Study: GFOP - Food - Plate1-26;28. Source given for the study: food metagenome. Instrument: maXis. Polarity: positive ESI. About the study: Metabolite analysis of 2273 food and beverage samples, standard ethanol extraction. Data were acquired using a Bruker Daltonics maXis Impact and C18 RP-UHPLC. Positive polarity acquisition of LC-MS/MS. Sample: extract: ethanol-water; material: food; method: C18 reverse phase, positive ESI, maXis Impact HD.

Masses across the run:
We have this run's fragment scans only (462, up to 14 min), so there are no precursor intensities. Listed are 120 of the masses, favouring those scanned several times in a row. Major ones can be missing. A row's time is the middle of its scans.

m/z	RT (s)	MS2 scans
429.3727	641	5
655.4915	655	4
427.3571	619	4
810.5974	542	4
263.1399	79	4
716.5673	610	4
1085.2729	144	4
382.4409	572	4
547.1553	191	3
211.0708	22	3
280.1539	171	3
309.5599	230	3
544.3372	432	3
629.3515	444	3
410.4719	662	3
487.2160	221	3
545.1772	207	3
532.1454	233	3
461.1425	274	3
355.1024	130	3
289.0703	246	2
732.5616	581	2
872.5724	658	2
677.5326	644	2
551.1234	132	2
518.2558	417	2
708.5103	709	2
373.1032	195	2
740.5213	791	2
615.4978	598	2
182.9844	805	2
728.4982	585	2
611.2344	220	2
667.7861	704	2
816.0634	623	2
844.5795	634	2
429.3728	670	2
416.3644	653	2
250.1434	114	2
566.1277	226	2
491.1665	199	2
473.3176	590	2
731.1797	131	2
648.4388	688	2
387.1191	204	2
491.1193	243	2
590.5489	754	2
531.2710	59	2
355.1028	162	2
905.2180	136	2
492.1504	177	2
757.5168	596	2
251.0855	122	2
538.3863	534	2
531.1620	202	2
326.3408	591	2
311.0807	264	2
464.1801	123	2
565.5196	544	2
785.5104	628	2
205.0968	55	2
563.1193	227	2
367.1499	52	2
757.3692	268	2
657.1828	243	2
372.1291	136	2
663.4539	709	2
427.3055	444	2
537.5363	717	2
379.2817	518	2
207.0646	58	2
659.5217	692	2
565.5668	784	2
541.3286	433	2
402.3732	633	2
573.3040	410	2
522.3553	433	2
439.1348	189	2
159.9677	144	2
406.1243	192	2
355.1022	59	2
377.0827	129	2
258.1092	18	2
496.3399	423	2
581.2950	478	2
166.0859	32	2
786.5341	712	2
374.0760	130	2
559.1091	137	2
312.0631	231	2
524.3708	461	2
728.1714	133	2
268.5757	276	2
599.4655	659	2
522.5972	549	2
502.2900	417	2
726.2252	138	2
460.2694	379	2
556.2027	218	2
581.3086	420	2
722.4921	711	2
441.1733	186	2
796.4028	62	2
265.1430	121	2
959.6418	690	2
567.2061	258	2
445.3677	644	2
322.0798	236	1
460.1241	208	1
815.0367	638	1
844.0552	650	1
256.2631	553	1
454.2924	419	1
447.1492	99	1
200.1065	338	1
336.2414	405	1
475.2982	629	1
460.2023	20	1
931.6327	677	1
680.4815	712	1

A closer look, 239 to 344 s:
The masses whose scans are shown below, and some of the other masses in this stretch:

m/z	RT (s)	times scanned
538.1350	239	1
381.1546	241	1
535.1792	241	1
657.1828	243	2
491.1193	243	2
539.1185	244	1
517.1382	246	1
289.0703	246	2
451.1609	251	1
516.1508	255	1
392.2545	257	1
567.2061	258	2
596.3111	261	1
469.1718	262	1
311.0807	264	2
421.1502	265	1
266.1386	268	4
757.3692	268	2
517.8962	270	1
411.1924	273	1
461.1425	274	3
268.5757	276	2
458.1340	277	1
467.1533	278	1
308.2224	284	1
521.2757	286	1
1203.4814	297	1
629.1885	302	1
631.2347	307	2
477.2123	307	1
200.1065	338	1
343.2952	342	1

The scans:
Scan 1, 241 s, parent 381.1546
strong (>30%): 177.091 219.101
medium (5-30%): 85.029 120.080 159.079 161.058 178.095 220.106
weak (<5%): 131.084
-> C19H25O8+; most likely C19H24O8 as [M+H]+. No structure assigned. Likely class: Organooxygen compounds.
Peak formulas, by exact mass: 177.091 C11H13O2+; 219.101 C13H15O3+ loss of C6H10O5

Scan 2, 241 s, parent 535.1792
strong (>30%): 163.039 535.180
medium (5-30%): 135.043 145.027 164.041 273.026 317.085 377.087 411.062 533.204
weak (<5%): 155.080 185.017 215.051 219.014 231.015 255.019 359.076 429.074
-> C24H32NaO12+; most likely C24H32O12 as [M+Na]+. No structure assigned. A better scan would help confirm this.
Peak formulas, by exact mass: 135.043 C8H7O2+; 145.027 C9H5O2+; 163.039 C9H7O3+; 377.087 C18H17O9+; 535.180 precursor

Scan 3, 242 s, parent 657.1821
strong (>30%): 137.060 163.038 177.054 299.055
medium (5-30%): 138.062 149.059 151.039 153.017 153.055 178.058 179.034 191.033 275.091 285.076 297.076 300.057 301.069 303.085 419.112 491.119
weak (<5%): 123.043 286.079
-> C32H33O15+; most likely C32H32O15 as [M+H]+. No structure assigned.
Peak formulas, by exact mass: 123.043 C7H7O2+; 137.060 C8H9O2+; 149.059 C9H9O2+; 151.039 C8H7O3+; 153.055 C8H9O3+; 163.038 C9H7O3+; 177.054 C10H9O3+; 179.034 C9H7O4+; 191.033 C10H7O4+; 275.091 C15H15O5+; 285.076 C16H13O5+; 297.076 C17H13O5+; 299.055 C16H11O6+; 301.069 C16H13O6+; 303.085 C16H15O6+; 419.112 C24H19O7+; 491.119 C23H23O12+ loss of C9H10O3

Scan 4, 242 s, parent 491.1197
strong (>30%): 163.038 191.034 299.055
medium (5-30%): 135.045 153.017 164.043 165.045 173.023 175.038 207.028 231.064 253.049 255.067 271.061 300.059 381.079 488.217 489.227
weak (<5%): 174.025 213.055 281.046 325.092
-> The ion is C23H23O12+.
Peak formulas, by exact mass: 153.017 C7H5O4+; 163.038 C9H7O3+; 191.034 C10H7O4+; 207.028 C10H7O5+; 213.055 C13H9O3+; 231.064 C13H11O4+; 253.049 C15H9O4+; 271.061 C15H11O5+; 299.055 C16H11O6+ loss of C7H12O6; 325.092 C15H17O8+ loss of C8H6O4; 381.079 C17H17O10+ loss of C6H6O2

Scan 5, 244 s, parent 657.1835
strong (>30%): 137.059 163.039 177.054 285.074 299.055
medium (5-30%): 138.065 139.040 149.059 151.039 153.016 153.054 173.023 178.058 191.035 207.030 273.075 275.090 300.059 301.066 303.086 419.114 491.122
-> C32H33O15+; most likely C32H32O15 as [M+H]+. No structure assigned.
Peak formulas, by exact mass: 137.059 C8H9O2+; 149.059 C9H9O2+; 151.039 C8H7O3+; 153.054 C8H9O3+; 163.039 C9H7O3+; 177.054 C10H9O3+; 207.030 C10H7O5+; 273.075 C15H13O5+; 275.090 C15H15O5+; 285.074 C16H13O5+; 299.055 C16H11O6+; 303.086 C16H15O6+

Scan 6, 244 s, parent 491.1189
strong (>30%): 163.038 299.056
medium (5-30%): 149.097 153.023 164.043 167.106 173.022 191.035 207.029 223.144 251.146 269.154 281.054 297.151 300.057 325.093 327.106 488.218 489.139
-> The ion is C23H23O12+. A better scan would help confirm this.

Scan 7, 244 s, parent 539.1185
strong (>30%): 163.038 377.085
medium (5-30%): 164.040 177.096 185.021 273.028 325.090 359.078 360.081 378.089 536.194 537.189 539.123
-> [M+Na]+ of C25H24O12. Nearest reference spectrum 3,4-di-O-caffeoylquinic acid, C(=CC(=O)OC1CC(O)(C(=O)O)CC(O)C1OC(=O)C=Cc1ccc(O)c(O)c1)c1ccc(O)c(O)c1; the fit is partial, so an isomer is as likely.
Peak formulas, by exact mass: 163.038 C9H7O3+; 185.021 C9H6NaO3+

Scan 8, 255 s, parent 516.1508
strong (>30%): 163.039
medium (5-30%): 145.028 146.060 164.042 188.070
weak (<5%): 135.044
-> The ion is C25H26NO11+. Likely class: Organooxygen compounds.
Peak formulas, by exact mass: 135.044 C8H7O2+; 145.028 C9H5O2+; 146.060 C9H8NO+; 163.039 C9H7O3+; 188.070 C11H10NO2+

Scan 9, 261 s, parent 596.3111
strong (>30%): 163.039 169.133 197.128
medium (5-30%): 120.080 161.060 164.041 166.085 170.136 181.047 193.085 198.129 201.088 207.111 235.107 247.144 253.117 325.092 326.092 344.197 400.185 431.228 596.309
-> Low-mass fragments fit 169.133 C9H17N2O+, 120.080 C8H10N+. Often a marker: 120.080 (phenylalanine immonium); isomers are possible.

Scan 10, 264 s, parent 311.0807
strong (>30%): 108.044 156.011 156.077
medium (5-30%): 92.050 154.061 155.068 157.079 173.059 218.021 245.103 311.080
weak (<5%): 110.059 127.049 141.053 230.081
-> Likely Sulfadimethoxine, COc1cc(NS(=O)(=O)c2ccc(N)cc2)nc(OC)n1 (C12H14N4O4S, [M+H]+). Likely class: Benzene and substituted derivatives.
Peak formulas, by exact mass: 92.050 C6H6N+ (*c1ccc(N)cc1); 108.044 C6H6NO+; 154.061 C6H8N3O2+ (*Nc1cc(OC)nc(OC)n1); 156.011 C6H6NO2S+ (*S(=O)(=O)c1ccc(N)cc1); 156.077 C6H10N3O2+ (*Nc1cc(OC)nc(OC)n1); 245.103 C12H13N4O2+ loss of H2O2S; 311.080 precursor
Possible structures for C12H14N4O4S [M+H]+ (probability): Sulfadimethoxine, COc1cc(NS(=O)(=O)c2ccc(N)cc2)nc(OC)n1 (79%); sulphamoprine, COc1cc(OC)nc(NS(=O)(=O)c2ccc(N)cc2)n1 (9%); Sulfadoxine, COc1ncnc(NS(=O)(=O)c2ccc(N)cc2)c1OC (5%); other (7%)

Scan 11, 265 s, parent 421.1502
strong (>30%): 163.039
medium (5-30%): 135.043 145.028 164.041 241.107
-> The ion is C21H25O9+.
Peak formulas, by exact mass: 135.043 C8H7O2+; 145.028 C9H5O2+; 163.039 C9H7O3+; 241.107 C12H17O5+ loss of C9H8O4

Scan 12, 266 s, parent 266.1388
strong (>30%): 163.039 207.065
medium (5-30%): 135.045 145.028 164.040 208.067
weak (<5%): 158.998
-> Tentatively Caffeoylcholine, C[N+](C)(C)CCOC(=O)C=Cc1ccc(O)c(O)c1 (C14H20NO4, [M]+). Likely class: Cinnamic acids and derivatives.
Peak formulas, by exact mass: 145.028 C9H5O2+; 163.039 C9H7O3+ loss of C5H13NO; 207.065 C11H11O4+ loss of C3H9N
Possible structures for C14H20NO4 [M]+ (probability): Caffeoylcholine, C[N+](C)(C)CCOC(=O)C=Cc1ccc(O)c(O)c1 (69%); other (31%)

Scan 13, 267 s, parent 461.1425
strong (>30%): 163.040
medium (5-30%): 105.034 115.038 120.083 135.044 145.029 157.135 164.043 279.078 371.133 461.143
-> C21H26NaO10+; most likely C21H26O10 as [M+Na]+. No structure assigned. Likely class: Organooxygen compounds. A better scan would help confirm this.
Peak formulas, by exact mass: 105.034 C7H5O+; 115.038 C5H7O3+; 135.044 C8H7O2+; 145.029 C9H5O2+; 163.040 C9H7O3+; 371.133 C17H23O9+ loss of C4H3NaO; 461.143 precursor

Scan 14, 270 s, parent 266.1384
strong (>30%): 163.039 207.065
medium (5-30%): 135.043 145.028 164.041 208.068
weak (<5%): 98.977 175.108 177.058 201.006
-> Tentatively Caffeoylcholine, C[N+](C)(C)CCOC(=O)C=Cc1ccc(O)c(O)c1 (C14H20NO4, [M]+). Likely class: Cinnamic acids and derivatives.
Peak formulas, by exact mass: 135.043 C8H7O2+ loss of C6H13NO2; 145.028 C9H5O2+; 163.039 C9H7O3+ loss of C5H13NO; 207.065 C11H11O4+ loss of C3H9N
Possible structures for C14H20NO4 [M]+ (probability): Caffeoylcholine, C[N+](C)(C)CCOC(=O)C=Cc1ccc(O)c(O)c1 (69%); other (31%)

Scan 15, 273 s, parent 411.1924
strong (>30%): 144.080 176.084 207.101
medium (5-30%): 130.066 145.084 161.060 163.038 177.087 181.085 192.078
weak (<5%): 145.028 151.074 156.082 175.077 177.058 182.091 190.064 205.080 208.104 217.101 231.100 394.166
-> The ion is C23H27N2O5+.
Peak formulas, by exact mass: 144.080 C10H10N+; 145.028 C9H5O2+; 161.060 C10H9O2+; 176.084 C11H12O2+•; 181.085 C10H13O3+; 207.101 C12H15O3+; 217.101 C17H13+ loss of C6H14N2O5

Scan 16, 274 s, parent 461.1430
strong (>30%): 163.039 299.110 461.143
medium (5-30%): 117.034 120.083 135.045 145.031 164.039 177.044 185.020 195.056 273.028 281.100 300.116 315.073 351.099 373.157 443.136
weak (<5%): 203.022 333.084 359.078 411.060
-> Tentative formulas, best first: C22H23F2N4O3S+, score 0.23.

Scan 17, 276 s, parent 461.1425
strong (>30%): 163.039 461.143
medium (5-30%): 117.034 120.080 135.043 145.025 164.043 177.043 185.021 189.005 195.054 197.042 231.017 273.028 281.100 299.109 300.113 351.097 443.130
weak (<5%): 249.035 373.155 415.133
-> C21H26NaO10+; most likely C21H26O10 as [M+Na]+. No structure assigned.
Peak formulas, by exact mass: 117.034 C8H5O+; 135.043 C8H7O2+; 145.025 C7H6NaO2+; 163.039 C9H7O3+; 185.021 C9H6NaO3+; 197.042 C7H10NaO5+; 299.109 C12H20NaO7+ loss of C9H6O3; 443.130 C21H24NaO9+ loss of H2O; 461.143 precursor

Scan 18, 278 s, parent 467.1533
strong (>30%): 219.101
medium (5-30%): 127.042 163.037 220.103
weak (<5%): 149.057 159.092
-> Tentative composition C22H27O11+.
Peak formulas, by exact mass: 219.101 C13H15O3+

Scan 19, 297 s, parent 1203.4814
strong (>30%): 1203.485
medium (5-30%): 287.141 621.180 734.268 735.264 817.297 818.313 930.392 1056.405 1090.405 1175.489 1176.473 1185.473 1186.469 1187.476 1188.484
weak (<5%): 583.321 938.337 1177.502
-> Losses from the precursor: H2O to 1185.473, HCN to 1176.473, CO to 1175.489.

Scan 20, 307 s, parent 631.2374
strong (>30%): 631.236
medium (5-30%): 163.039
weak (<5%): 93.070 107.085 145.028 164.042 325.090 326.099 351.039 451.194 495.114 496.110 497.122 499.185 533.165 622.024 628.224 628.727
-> C30H40NaO13+; most likely C30H40O13 as [M+Na]+. No structure assigned.
Peak formulas, by exact mass: 93.070 C7H9+; 107.085 C8H11+; 163.039 C9H7O3+; 495.114 C22H23O13+ loss of C8H17Na; 631.236 precursor

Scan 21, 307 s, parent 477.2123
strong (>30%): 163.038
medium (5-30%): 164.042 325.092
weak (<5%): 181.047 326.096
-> The ion is C25H33O9+.
Peak formulas, by exact mass: 163.038 C9H7O3+; 325.092 C15H17O8+ loss of C10H16O

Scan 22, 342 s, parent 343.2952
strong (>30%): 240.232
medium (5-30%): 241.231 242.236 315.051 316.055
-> The ion is C19H39N2O3+. Likely class: Carboxylic acids and derivatives.
Peak formulas, by exact mass: 240.232 C15H30NO+ loss of C4H9NO2

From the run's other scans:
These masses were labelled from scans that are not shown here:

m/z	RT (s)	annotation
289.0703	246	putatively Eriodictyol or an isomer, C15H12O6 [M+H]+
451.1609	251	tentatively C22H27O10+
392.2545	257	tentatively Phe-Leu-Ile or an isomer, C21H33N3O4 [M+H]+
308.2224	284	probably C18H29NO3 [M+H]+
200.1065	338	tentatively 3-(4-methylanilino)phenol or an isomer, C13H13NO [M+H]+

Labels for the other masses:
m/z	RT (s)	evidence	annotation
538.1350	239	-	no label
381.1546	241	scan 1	probably C19H24O8 [M+H]+
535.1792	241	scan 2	probably C24H32O12 [M+Na]+
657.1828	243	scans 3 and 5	probably C32H32O15 [M+H]+
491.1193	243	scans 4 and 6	C23H23O12+
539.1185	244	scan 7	tentatively 3,4-di-O-caffeoylquinic acid or an isomer, C25H24O12 [M+Na]+
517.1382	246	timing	probably [M+H]+ of the molecule that gives 539.1185 (tentatively 3,4-di-O-caffeoylquinic acid or an isomer)
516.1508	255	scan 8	C25H26NO11+
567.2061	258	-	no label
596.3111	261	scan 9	no label
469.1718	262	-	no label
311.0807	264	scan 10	likely Sulfadimethoxine, C12H14N4O4S [M+H]+, often an added standard
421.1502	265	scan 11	C21H25O9+
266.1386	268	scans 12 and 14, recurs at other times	tentatively Caffeoylcholine, C14H20NO4 [M]+ (perhaps background, or a peak's tail)
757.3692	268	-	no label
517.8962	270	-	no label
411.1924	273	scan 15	C23H27N2O5+
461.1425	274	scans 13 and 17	probably C21H26O10 [M+Na]+
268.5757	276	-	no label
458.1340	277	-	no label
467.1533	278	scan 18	tentatively C22H27O11+
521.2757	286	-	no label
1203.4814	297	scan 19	no label
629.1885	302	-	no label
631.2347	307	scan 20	probably C30H40O13 [M+Na]+
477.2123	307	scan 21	C25H33O9+
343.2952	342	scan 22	C19H39N2O3+

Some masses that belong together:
- At 244 s, 2 masses probably come from one molecule, tentatively 3,4-di-O-caffeoylquinic acid or an isomer (C25H24O12): 539.1185 [M+Na]+ and 517.1382 [M+H]+.